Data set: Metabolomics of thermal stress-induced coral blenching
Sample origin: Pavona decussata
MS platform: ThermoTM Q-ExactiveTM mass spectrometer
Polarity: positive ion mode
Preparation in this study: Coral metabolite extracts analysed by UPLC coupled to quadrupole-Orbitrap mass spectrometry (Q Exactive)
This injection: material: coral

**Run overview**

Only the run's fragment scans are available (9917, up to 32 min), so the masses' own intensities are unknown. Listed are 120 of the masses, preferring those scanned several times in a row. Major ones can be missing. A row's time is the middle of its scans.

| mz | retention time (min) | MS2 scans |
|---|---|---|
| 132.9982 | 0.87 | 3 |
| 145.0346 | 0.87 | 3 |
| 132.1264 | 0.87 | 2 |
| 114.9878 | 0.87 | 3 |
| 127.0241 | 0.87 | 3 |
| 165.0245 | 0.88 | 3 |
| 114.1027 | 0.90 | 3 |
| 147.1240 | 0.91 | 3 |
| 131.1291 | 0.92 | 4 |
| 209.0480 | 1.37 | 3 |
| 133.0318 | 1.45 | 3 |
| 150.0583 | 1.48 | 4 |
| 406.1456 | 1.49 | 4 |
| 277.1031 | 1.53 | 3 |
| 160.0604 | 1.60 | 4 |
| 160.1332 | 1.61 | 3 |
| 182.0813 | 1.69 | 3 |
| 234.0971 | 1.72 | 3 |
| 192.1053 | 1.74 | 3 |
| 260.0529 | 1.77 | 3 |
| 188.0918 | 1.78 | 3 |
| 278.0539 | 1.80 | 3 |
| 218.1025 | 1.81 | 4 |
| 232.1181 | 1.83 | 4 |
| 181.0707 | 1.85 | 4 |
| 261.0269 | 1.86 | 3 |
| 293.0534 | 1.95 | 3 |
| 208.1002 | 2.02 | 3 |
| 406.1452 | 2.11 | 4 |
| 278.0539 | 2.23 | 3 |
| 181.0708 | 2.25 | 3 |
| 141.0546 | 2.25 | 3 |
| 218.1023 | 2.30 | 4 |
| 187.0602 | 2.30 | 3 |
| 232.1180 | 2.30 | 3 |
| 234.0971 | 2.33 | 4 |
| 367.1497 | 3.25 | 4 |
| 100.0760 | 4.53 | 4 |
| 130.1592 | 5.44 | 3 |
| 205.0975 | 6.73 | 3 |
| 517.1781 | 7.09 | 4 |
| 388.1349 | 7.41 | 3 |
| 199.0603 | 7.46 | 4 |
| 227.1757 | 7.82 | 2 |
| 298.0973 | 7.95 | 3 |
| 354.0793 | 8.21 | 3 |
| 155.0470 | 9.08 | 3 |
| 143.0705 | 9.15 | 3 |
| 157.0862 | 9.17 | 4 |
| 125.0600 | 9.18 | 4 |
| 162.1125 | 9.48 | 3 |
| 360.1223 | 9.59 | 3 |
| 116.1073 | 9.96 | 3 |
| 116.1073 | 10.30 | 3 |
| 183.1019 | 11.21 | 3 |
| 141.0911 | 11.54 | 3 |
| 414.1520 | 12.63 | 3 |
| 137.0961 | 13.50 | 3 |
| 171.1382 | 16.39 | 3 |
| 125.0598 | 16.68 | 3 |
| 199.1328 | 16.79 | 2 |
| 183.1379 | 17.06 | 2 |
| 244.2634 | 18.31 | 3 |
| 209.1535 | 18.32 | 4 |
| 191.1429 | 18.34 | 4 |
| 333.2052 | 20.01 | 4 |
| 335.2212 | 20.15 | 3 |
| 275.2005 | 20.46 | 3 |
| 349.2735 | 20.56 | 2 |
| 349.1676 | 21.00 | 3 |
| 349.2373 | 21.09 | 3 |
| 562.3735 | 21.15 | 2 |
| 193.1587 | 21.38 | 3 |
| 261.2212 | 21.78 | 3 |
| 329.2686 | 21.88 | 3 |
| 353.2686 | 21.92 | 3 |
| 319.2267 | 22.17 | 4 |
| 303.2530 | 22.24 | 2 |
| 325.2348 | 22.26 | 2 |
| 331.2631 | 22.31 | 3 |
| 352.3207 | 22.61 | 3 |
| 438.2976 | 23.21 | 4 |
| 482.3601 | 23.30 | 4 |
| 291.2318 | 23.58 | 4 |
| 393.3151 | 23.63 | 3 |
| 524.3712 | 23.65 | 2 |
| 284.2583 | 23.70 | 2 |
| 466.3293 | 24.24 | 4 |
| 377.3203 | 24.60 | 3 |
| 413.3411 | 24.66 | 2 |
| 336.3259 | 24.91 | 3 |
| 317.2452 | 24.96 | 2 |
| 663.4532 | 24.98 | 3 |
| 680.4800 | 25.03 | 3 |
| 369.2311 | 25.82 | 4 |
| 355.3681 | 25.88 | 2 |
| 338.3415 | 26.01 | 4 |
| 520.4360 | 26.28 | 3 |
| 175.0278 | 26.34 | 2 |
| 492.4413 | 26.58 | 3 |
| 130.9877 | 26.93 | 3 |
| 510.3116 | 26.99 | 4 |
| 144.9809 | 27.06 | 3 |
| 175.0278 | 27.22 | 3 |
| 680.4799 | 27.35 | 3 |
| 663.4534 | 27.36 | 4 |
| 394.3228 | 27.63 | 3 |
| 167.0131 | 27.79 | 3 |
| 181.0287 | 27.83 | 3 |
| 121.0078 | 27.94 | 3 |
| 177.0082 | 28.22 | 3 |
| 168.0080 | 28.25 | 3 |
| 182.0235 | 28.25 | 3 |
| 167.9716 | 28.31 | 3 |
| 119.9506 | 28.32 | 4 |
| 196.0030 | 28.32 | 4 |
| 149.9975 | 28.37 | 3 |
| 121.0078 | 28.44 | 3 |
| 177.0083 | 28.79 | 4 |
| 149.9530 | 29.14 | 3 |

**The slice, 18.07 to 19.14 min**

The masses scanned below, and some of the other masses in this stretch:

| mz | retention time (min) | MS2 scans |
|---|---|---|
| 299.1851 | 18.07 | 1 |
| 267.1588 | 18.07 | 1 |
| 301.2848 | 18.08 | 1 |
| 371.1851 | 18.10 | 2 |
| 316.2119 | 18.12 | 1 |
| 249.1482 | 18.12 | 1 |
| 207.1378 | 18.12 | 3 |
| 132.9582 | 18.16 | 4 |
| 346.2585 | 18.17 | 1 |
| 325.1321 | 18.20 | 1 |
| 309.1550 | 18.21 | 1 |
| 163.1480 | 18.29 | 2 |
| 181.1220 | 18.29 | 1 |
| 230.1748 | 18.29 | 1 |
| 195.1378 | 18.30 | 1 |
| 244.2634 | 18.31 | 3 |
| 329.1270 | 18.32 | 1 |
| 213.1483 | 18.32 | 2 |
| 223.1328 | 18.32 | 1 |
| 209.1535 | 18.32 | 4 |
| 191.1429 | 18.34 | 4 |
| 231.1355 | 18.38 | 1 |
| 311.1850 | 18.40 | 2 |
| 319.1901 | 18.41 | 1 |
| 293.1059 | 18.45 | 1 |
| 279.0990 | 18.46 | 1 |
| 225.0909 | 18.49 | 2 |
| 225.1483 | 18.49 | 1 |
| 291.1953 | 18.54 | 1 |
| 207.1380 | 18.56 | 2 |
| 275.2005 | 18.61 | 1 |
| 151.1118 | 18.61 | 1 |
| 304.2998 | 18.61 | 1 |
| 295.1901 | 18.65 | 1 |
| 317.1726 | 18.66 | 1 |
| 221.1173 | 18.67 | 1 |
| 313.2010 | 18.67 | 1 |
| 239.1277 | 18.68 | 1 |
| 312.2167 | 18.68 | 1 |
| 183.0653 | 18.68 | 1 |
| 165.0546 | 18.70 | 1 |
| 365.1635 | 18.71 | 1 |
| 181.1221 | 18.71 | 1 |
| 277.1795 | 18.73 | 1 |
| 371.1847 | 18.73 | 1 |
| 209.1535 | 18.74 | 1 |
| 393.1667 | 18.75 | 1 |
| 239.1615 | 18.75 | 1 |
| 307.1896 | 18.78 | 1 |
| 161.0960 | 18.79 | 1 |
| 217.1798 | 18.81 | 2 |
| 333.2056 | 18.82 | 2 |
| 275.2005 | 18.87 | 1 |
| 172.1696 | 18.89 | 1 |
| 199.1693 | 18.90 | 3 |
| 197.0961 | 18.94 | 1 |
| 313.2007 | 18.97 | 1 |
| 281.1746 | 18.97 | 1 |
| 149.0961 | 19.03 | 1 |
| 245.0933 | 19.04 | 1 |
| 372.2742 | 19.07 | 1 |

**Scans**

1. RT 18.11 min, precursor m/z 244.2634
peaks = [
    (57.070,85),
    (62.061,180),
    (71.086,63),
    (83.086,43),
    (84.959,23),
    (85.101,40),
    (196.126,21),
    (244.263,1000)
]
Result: The ion is C15H34NO+.
Peak formulas, by exact mass: 57.070 = C4H9+; 62.061 = C2H8NO+; 71.086 = C5H11+; 83.086 = C6H11+; 85.101 = C6H13+; 244.263 = C15H34NO+ precursor

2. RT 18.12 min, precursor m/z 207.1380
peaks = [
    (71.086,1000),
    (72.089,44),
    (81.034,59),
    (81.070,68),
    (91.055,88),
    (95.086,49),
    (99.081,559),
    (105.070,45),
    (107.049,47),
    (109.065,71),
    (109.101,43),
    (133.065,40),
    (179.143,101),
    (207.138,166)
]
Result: The ion is C13H19O2+.
Peak formulas, by exact mass: 71.086 = C5H11+; 81.034 = C5H5O+; 81.070 = C6H9+; 91.055 = C7H7+; 95.086 = C7H11+; 99.081 = C6H11O+; 105.070 = C8H9+; 107.049 = C7H7O+; 109.065 = C7H9O+ loss of C6H10O; 109.101 = C8H13+ loss of C5H6O2; 133.065 = C9H9O+ loss of C4H10O; 179.143 = C12H19O+ loss of CO; 207.138 = C13H19O2+ precursor

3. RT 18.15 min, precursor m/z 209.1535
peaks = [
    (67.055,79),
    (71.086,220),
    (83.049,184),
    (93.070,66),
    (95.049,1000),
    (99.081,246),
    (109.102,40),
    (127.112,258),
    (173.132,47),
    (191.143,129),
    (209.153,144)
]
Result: The ion is C13H21O2+.
Peak formulas, by exact mass: 67.055 = C5H7+; 71.086 = C5H11+; 83.049 = C5H7O+; 93.070 = C7H9+; 95.049 = C6H7O+; 99.081 = C6H11O+; 109.102 = C8H13+; 127.112 = C8H15O+ loss of C5H6O; 173.132 = C13H17+ loss of 2 H2O; 191.143 = C13H19O+ loss of H2O; 209.153 = C13H21O2+ precursor

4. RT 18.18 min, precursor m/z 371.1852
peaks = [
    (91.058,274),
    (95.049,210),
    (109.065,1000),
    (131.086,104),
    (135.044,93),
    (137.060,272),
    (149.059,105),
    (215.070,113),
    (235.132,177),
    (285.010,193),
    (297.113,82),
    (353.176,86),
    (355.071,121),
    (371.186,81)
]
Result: The ion is C22H27O5+.
Peak formulas, by exact mass: 95.049 = C6H7O+; 109.065 = C7H9O+; 131.086 = C10H11+; 135.044 = C8H7O2+; 137.060 = C8H9O2+; 149.059 = C9H9O2+; 215.070 = C13H11O3+; 297.113 = C18H17O4+ loss of C4H10O; 353.176 = C22H25O4+ loss of H2O; 371.186 = C22H27O5+ precursor

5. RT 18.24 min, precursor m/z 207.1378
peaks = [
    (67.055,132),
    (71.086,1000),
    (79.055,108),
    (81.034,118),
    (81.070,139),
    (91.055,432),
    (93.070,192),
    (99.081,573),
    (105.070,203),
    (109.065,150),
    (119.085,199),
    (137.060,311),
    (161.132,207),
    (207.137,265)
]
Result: The ion is C13H19O2+.
Peak formulas, by exact mass: 67.055 = C5H7+; 71.086 = C5H11+; 79.055 = C6H7+; 81.034 = C5H5O+; 81.070 = C6H9+; 91.055 = C7H7+; 93.070 = C7H9+; 99.081 = C6H11O+; 105.070 = C8H9+; 109.065 = C7H9O+ loss of C6H10O; 119.085 = C9H11+ loss of C4H8O2; 137.060 = C8H9O2+ loss of C5H10; 161.132 = C12H17+ loss of CH2O2; 207.137 = C13H19O2+ precursor

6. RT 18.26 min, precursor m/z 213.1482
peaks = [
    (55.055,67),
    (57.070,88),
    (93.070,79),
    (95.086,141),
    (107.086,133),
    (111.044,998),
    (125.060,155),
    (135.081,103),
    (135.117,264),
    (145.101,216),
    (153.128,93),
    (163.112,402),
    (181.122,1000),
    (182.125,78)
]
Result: The ion is C12H21O3+.
Peak formulas, by exact mass: 55.055 = C4H7+; 57.070 = C4H9+; 93.070 = C7H9+; 95.086 = C7H11+; 107.086 = C8H11+; 111.044 = C6H7O2+; 125.060 = C7H9O2+ loss of C5H12O; 135.081 = C9H11O+; 135.117 = C10H15+ loss of C2H6O3; 145.101 = C11H13+; 153.128 = C10H17O+ loss of C2H4O2; 163.112 = C11H15O+; 181.122 = C11H17O2+ loss of CH4O

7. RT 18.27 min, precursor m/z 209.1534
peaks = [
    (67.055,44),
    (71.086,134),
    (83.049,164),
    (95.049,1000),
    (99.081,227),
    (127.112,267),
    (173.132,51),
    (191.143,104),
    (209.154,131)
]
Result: The ion is C13H21O2+.
Peak formulas, by exact mass: 67.055 = C5H7+; 71.086 = C5H11+; 83.049 = C5H7O+; 95.049 = C6H7O+; 99.081 = C6H11O+; 127.112 = C8H15O+ loss of C5H6O; 173.132 = C13H17+ loss of 2 H2O; 191.143 = C13H19O+ loss of H2O; 209.154 = C13H21O2+ precursor

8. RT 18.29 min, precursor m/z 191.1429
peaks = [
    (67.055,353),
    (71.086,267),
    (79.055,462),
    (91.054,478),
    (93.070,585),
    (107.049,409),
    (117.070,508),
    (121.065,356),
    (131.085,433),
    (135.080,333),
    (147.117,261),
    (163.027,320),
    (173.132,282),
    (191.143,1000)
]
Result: The ion is C13H19O+.
Peak formulas, by exact mass: 67.055 = C5H7+; 71.086 = C5H11+; 79.055 = C6H7+; 91.054 = C7H7+; 93.070 = C7H9+ loss of C6H10O; 107.049 = C7H7O+ loss of C6H12; 117.070 = C9H9+ loss of C4H10O; 121.065 = C8H9O+ loss of C5H10; 131.085 = C10H11+ loss of C3H8O; 135.080 = C9H11O+ loss of C4H8; 147.117 = C11H15+ loss of C2H4O; 173.132 = C13H17+ loss of H2O; 191.143 = C13H19O+ precursor

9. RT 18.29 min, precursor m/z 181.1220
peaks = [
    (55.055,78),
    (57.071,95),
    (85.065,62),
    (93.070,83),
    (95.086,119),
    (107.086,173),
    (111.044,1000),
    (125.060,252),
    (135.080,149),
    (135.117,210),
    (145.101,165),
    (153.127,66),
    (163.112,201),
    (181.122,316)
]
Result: The ion is C11H17O2+.
Peak formulas, by exact mass: 55.055 = C4H7+; 57.071 = C4H9+; 85.065 = C5H9O+ loss of C6H8O; 93.070 = C7H9+ loss of C4H8O2; 95.086 = C7H11+ loss of C4H6O2; 107.086 = C8H11+ loss of C3H6O2; 111.044 = C6H7O2+ loss of C5H10; 125.060 = C7H9O2+ loss of C4H8; 135.080 = C9H11O+ loss of C2H6O; 135.117 = C10H15+ loss of CH2O2; 145.101 = C11H13+ loss of 2 H2O; 153.127 = C10H17O+ loss of CO; 163.112 = C11H15O+ loss of H2O; 181.122 = C11H17O2+ precursor

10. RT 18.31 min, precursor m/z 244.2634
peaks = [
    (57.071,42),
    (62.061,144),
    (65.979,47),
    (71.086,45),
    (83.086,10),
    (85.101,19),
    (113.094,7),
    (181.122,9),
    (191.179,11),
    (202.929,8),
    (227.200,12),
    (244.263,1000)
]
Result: C15H34NO+; most likely C15H33NO as [M+H]+. No structure assigned.
Candidates for C15H33NO [M+H]+, with the chance of each: 0.15 2-(tridecan-2-ylamino)ethanol, CCCCCCCCCCCC(C)NCCO; 0.85 something else
Peak formulas, by exact mass: 57.071 = C4H9+; 62.061 = C2H8NO+; 71.086 = C5H11+; 83.086 = C6H11+; 85.101 = C6H13+; 244.263 = C15H34NO+ precursor

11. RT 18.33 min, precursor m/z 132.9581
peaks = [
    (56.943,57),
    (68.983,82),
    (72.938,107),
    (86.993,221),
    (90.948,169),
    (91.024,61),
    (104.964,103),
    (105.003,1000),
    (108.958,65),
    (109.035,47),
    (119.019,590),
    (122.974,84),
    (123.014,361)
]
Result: Losses from the precursor: CO to 104.964, C2H2O to 90.948, C2H4O2 to 72.938.

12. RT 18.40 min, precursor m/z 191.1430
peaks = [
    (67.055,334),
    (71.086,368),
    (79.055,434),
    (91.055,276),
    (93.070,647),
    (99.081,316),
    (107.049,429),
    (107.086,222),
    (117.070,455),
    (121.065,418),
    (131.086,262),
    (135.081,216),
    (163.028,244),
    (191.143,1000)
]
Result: The ion is C13H19O+.
Peak formulas, by exact mass: 67.055 = C5H7+; 71.086 = C5H11+; 79.055 = C6H7+; 91.055 = C7H7+; 93.070 = C7H9+ loss of C6H10O; 99.081 = C6H11O+ loss of C7H8; 107.049 = C7H7O+ loss of C6H12; 107.086 = C8H11+ loss of C5H8O; 117.070 = C9H9+ loss of C4H10O; 121.065 = C8H9O+ loss of C5H10; 131.086 = C10H11+ loss of C3H8O; 135.081 = C9H11O+ loss of C4H8; 191.143 = C13H19O+ precursor

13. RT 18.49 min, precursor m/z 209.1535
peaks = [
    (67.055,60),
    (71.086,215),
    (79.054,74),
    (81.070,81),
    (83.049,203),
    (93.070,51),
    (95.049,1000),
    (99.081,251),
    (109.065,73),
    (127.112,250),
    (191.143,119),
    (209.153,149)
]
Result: The ion is C13H21O2+.
Peak formulas, by exact mass: 67.055 = C5H7+; 71.086 = C5H11+; 79.054 = C6H7+; 81.070 = C6H9+; 83.049 = C5H7O+; 93.070 = C7H9+; 95.049 = C6H7O+; 99.081 = C6H11O+; 109.065 = C7H9O+; 127.112 = C8H15O+ loss of C5H6O; 191.143 = C13H19O+ loss of H2O; 209.153 = C13H21O2+ precursor

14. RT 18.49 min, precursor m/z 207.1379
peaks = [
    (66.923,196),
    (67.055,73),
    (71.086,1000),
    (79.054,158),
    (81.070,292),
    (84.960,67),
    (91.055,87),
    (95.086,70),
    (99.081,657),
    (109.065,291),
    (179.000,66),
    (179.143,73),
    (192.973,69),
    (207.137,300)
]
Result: The ion is C13H19O2+.
Peak formulas, by exact mass: 67.055 = C5H7+; 71.086 = C5H11+; 79.054 = C6H7+; 81.070 = C6H9+; 91.055 = C7H7+; 95.086 = C7H11+; 99.081 = C6H11O+; 109.065 = C7H9O+ loss of C6H10O; 179.143 = C12H19O+ loss of CO; 207.137 = C13H19O2+ precursor

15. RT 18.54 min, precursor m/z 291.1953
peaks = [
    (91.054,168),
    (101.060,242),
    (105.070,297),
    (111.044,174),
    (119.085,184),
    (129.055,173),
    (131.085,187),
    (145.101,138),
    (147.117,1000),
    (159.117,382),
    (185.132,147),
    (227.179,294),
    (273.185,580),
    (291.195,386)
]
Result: The ion is C18H27O3+.
Peak formulas, by exact mass: 91.054 = C7H7+; 101.060 = C5H9O2+; 105.070 = C8H9+; 111.044 = C6H7O2+; 119.085 = C9H11+; 129.055 = C6H9O3+; 131.085 = C10H11+; 145.101 = C11H13+; 147.117 = C11H15+; 159.117 = C12H15+; 185.132 = C14H17+; 227.179 = C17H23+ loss of CH2O2 + H2O; 273.185 = C18H25O2+ loss of H2O; 291.195 = C18H27O3+ precursor

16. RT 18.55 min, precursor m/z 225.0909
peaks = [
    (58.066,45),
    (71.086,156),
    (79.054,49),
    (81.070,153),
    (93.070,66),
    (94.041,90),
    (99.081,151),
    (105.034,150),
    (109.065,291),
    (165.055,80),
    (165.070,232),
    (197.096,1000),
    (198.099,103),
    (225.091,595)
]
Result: The ion is C15H13O2+.
Peak formulas, by exact mass: 79.054 = C6H7+; 93.070 = C7H9+; 105.034 = C7H5O+; 109.065 = C7H9O+; 165.070 = C13H9+ loss of C2H4O2; 197.096 = C14H13O+ loss of CO; 225.091 = C15H13O2+ precursor

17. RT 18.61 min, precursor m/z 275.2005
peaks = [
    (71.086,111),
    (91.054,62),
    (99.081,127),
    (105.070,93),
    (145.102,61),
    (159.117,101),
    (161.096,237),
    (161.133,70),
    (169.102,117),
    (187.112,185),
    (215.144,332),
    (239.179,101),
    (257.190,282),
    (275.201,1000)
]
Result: The ion is C18H27O2+.
Peak formulas, by exact mass: 71.086 = C5H11+; 91.054 = C7H7+; 99.081 = C6H11O+; 105.070 = C8H9+; 145.102 = C11H13+; 159.117 = C12H15+; 161.096 = C11H13O+; 161.133 = C12H17+; 187.112 = C13H15O+ loss of C5H12O; 215.144 = C15H19O+ loss of C3H8O; 257.190 = C18H25O+ loss of H2O; 275.201 = C18H27O2+ precursor

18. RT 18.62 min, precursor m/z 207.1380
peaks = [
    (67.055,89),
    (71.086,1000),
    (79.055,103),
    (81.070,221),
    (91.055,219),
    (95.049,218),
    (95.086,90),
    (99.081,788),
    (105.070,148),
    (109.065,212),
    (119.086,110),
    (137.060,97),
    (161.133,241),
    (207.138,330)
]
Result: The ion is C13H19O2+.
Peak formulas, by exact mass: 67.055 = C5H7+; 71.086 = C5H11+; 79.055 = C6H7+; 81.070 = C6H9+; 91.055 = C7H7+; 95.049 = C6H7O+; 95.086 = C7H11+; 99.081 = C6H11O+; 105.070 = C8H9+; 109.065 = C7H9O+ loss of C6H10O; 119.086 = C9H11+ loss of C4H8O2; 137.060 = C8H9O2+ loss of C5H10; 161.133 = C12H17+ loss of CH2O2; 207.138 = C13H19O2+ precursor

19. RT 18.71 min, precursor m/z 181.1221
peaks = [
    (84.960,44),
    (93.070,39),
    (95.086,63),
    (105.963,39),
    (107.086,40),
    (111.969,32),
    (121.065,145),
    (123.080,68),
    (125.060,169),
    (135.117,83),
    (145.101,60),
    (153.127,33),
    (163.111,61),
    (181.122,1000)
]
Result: The ion is C11H17O2+.
Peak formulas, by exact mass: 93.070 = C7H9+ loss of C4H8O2; 95.086 = C7H11+ loss of C4H6O2; 107.086 = C8H11+ loss of C3H6O2; 121.065 = C8H9O+ loss of C3H8O; 123.080 = C8H11O+ loss of C3H6O; 125.060 = C7H9O2+ loss of C4H8; 135.117 = C10H15+ loss of CH2O2; 145.101 = C11H13+ loss of 2 H2O; 153.127 = C10H17O+ loss of CO; 163.111 = C11H15O+ loss of H2O; 181.122 = C11H17O2+ precursor

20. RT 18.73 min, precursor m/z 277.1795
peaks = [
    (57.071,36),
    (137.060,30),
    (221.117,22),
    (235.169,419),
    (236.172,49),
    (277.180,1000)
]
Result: C17H25O3+; most likely C17H24O3 as [M+H]+. No structure assigned.
Candidates for C17H24O3 [M+H]+, with the chance of each: 0.05 (2,6-ditert-butyl-4-formylphenyl) acetate, CC(=O)Oc1c(C(C)(C)C)cc(C=O)cc1C(C)(C)C; 0.04 (3,6-ditert-butyl-2-formylphenyl) acetate, CC(=O)Oc1c(C(C)(C)C)ccc(C(C)(C)C)c1C=O; 0.04 C=C1C(C2C(CCC(C)=O)C2(C)C)=CCC1OC(C)=O; 0.87 something else
Peak formulas, by exact mass: 57.071 = C4H9+; 137.060 = C8H9O2+; 221.117 = C13H17O3+ loss of C4H8; 235.169 = C15H23O2+ loss of C2H2O; 277.180 = C17H25O3+ precursor

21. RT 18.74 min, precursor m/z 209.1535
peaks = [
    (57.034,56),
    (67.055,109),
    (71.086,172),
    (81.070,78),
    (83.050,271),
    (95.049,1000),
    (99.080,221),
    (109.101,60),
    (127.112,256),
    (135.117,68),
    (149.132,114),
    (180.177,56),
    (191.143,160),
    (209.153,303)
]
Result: The ion is C13H21O2+.
Peak formulas, by exact mass: 57.034 = C3H5O+; 67.055 = C5H7+; 71.086 = C5H11+; 81.070 = C6H9+; 83.050 = C5H7O+; 95.049 = C6H7O+; 99.080 = C6H11O+; 109.101 = C8H13+; 127.112 = C8H15O+ loss of C5H6O; 135.117 = C10H15+ loss of C3H6O2; 149.132 = C11H17+ loss of C2H4O2; 191.143 = C13H19O+ loss of H2O; 209.153 = C13H21O2+ precursor

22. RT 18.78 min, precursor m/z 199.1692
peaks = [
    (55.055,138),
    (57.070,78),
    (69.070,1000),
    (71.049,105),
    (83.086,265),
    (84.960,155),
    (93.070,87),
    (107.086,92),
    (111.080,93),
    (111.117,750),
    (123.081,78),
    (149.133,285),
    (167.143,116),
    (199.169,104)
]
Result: The ion is C12H23O2+.
Peak formulas, by exact mass: 55.055 = C4H7+; 57.070 = C4H9+; 69.070 = C5H9+; 71.049 = C4H7O+; 83.086 = C6H11+; 93.070 = C7H9+; 107.086 = C8H11+; 111.080 = C7H11O+ loss of C5H12O; 111.117 = C8H15+ loss of C4H8O2; 149.133 = C11H17+; 167.143 = C11H19O+ loss of CH4O; 199.169 = C12H23O2+ precursor

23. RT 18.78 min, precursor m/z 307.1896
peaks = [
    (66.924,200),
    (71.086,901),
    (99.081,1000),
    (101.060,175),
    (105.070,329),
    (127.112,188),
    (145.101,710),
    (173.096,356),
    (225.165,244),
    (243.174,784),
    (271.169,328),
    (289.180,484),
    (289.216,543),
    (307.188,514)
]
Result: Losses from the precursor: H2O to 289.180, 2 H2O to 271.169, CH2O2 + H2O to 243.174. Candidate ion formulas, none certain: C18H27O4+, score 0.90. Under C18H27O4+: fragments: 289.180 C18H25O3+, 271.169 C18H23O2+, 243.174 C17H23O+, 225.165 C17H21+, 173.096 C12H13O+, 145.101 C11H13+, 127.112 C8H15O+, 105.070 C8H9+, 101.060 C5H9O2+, 99.081 C6H11O+, 71.086 C5H11+. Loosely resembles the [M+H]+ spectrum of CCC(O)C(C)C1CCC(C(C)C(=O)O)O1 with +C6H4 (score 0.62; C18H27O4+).

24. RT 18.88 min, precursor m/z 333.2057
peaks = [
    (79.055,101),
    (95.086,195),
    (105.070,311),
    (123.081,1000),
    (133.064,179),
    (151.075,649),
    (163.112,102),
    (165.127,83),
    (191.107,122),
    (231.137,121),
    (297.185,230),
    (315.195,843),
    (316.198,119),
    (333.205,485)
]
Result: The ion is C20H29O4+.
Peak formulas, by exact mass: 79.055 = C6H7+; 95.086 = C7H11+; 105.070 = C8H9+; 123.081 = C8H11O+; 133.064 = C9H9O+; 151.075 = C9H11O2+; 163.112 = C11H15O+; 191.107 = C12H15O2+; 297.185 = C20H25O2+ loss of 2 H2O; 315.195 = C20H27O3+ loss of H2O; 333.205 = C20H29O4+ precursor

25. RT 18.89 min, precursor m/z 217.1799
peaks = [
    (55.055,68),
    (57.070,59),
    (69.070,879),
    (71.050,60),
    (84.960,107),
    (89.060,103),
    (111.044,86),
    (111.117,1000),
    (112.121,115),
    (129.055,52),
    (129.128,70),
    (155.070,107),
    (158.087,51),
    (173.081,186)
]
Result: C12H25O3+; most likely C12H24O3 as [M+H]+. No structure assigned.
Candidates for C12H24O3 [M+H]+, with the chance of each: 0.19 CC(C)C(=O)OCC(C)(C)C(O)C(C)C; 0.05 (1-hydroxy-2,2,4-trimethylpentan-3-yl) 2-methylpropanoate, CC(C)C(=O)OC(C(C)C)C(C)(C)CO; 0.76 something else
Peak formulas, by exact mass: 55.055 = C4H7+; 57.070 = C4H9+; 69.070 = C5H9+; 71.050 = C4H7O+; 111.117 = C8H15+; 129.128 = C8H17O+ loss of C4H8O2

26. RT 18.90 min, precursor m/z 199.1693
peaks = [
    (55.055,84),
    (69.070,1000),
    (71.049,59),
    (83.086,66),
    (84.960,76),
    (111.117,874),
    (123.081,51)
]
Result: The ion is C12H23O2+.
Peak formulas, by exact mass: 55.055 = C4H7+; 69.070 = C5H9+; 71.049 = C4H7O+; 83.086 = C6H11+; 111.117 = C8H15+ loss of C4H8O2

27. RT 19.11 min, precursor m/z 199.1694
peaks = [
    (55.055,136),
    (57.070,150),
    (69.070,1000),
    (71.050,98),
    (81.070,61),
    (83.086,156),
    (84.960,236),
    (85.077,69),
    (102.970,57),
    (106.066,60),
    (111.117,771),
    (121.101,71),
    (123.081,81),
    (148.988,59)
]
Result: The ion is C12H23O2+. May be an in-source fragment.
Peak formulas, by exact mass: 55.055 = C4H7+; 57.070 = C4H9+; 69.070 = C5H9+; 71.050 = C4H7O+; 81.070 = C6H9+; 83.086 = C6H11+; 111.117 = C8H15+ loss of C4H8O2; 121.101 = C9H13+

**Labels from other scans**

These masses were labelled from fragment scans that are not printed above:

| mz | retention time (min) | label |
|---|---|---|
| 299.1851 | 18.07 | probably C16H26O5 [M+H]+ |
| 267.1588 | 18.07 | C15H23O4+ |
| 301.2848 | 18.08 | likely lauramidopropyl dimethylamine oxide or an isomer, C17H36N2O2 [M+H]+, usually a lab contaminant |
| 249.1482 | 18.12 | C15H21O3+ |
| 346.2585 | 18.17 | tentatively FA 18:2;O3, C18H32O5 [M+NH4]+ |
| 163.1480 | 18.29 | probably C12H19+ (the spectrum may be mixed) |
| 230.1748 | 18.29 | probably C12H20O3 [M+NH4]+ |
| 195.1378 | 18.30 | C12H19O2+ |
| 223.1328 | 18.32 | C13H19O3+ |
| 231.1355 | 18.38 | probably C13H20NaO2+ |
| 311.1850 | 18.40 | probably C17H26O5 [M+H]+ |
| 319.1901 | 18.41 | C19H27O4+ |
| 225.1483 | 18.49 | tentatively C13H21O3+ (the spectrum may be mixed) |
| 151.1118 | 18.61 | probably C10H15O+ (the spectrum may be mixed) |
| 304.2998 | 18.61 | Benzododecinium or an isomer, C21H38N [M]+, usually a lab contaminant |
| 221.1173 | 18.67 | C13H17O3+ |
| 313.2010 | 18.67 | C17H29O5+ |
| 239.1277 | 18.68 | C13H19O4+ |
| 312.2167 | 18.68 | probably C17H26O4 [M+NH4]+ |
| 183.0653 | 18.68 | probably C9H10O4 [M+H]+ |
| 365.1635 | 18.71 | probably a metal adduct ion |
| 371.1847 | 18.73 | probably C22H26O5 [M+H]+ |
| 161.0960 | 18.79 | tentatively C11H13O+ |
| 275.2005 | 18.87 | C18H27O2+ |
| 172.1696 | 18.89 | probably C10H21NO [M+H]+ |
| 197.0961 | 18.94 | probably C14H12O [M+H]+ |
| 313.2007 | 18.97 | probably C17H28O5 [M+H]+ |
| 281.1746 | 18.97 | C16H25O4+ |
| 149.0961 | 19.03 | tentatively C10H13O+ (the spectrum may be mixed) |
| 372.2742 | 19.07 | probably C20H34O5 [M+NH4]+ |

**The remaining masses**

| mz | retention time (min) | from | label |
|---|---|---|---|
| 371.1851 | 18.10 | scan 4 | C22H27O5+ |
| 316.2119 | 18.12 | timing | probably [M+NH4]+ of the molecule that gives 299.1851 (C16H26O5) |
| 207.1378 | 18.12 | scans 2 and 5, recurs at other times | C13H19O2+ (perhaps background, or a peak's tail) |
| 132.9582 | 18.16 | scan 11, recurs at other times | unlabelled (perhaps background, or a peak's tail) |
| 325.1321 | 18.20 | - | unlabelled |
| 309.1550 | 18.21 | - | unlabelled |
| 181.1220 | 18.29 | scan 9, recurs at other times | C11H17O2+ (perhaps background, or a peak's tail) |
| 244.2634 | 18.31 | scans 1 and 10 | probably C15H33NO [M+H]+ |
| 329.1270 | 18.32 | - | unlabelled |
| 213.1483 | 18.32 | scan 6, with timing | probably [M+H]+ of the molecule that gives 230.1748 (C12H20O3) |
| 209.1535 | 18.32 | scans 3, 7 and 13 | C13H21O2+ |
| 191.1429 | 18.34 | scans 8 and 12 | C13H19O+ |
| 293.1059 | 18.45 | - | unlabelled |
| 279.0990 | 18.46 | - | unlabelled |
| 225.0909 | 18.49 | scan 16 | C15H13O2+ |
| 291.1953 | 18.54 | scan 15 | C18H27O3+ |
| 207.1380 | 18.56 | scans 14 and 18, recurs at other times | C13H19O2+ (perhaps background, or a peak's tail) |
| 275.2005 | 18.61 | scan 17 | C18H27O2+ |
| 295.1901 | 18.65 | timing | probably [M+H]+ of the molecule that gives 312.2167 (C17H26O4) |
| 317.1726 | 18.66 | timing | probably [M+Na]+ of the molecule that gives 312.2167 (C17H26O4) |
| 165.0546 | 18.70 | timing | probably [M+H-H2O]+ of the molecule that gives 183.0653 (C9H10O4) |
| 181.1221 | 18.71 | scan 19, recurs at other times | C11H17O2+ (perhaps background, or a peak's tail) |
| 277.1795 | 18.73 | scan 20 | probably C17H24O3 [M+H]+ |
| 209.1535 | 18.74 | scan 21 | C13H21O2+ |
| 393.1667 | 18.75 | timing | probably [M+Na]+ of the molecule that gives 371.1847 (C22H26O5) |
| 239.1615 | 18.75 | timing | probably [M+Na]+ of the molecule that gives 217.1798 (C12H24O3) |
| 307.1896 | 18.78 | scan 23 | unlabelled |
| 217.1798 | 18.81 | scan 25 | probably C12H24O3 [M+H]+ |
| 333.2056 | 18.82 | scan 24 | C20H29O4+ |
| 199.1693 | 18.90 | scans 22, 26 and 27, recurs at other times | C12H23O2+ (perhaps background, or a peak's tail) |
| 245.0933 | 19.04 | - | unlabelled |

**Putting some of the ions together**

- At 18.07 min, 2 masses probably come from one molecule, C16H26O5: 299.1851 [M+H]+ and 316.2119 [M+NH4]+.
- At 18.29 min, 2 masses probably come from one molecule, C12H20O3: 230.1748 [M+NH4]+ and 213.1483 [M+H]+.
- At 18.68 min, 3 masses probably come from one molecule, C17H26O4: 312.2167 [M+NH4]+, 295.1901 [M+H]+ and 317.1726 [M+Na]+.
- At 18.68 min, 2 masses probably come from one molecule, C9H10O4: 183.0653 [M+H]+ and 165.0546 [M+H-H2O]+.
- At 18.73 min, 2 masses probably come from one molecule, C22H26O5: 371.1847 [M+H]+ and 393.1667 [M+Na]+.
- At 18.81 min, 2 masses probably come from one molecule, C12H24O3: 217.1798 [M+H]+ and 239.1615 [M+Na]+.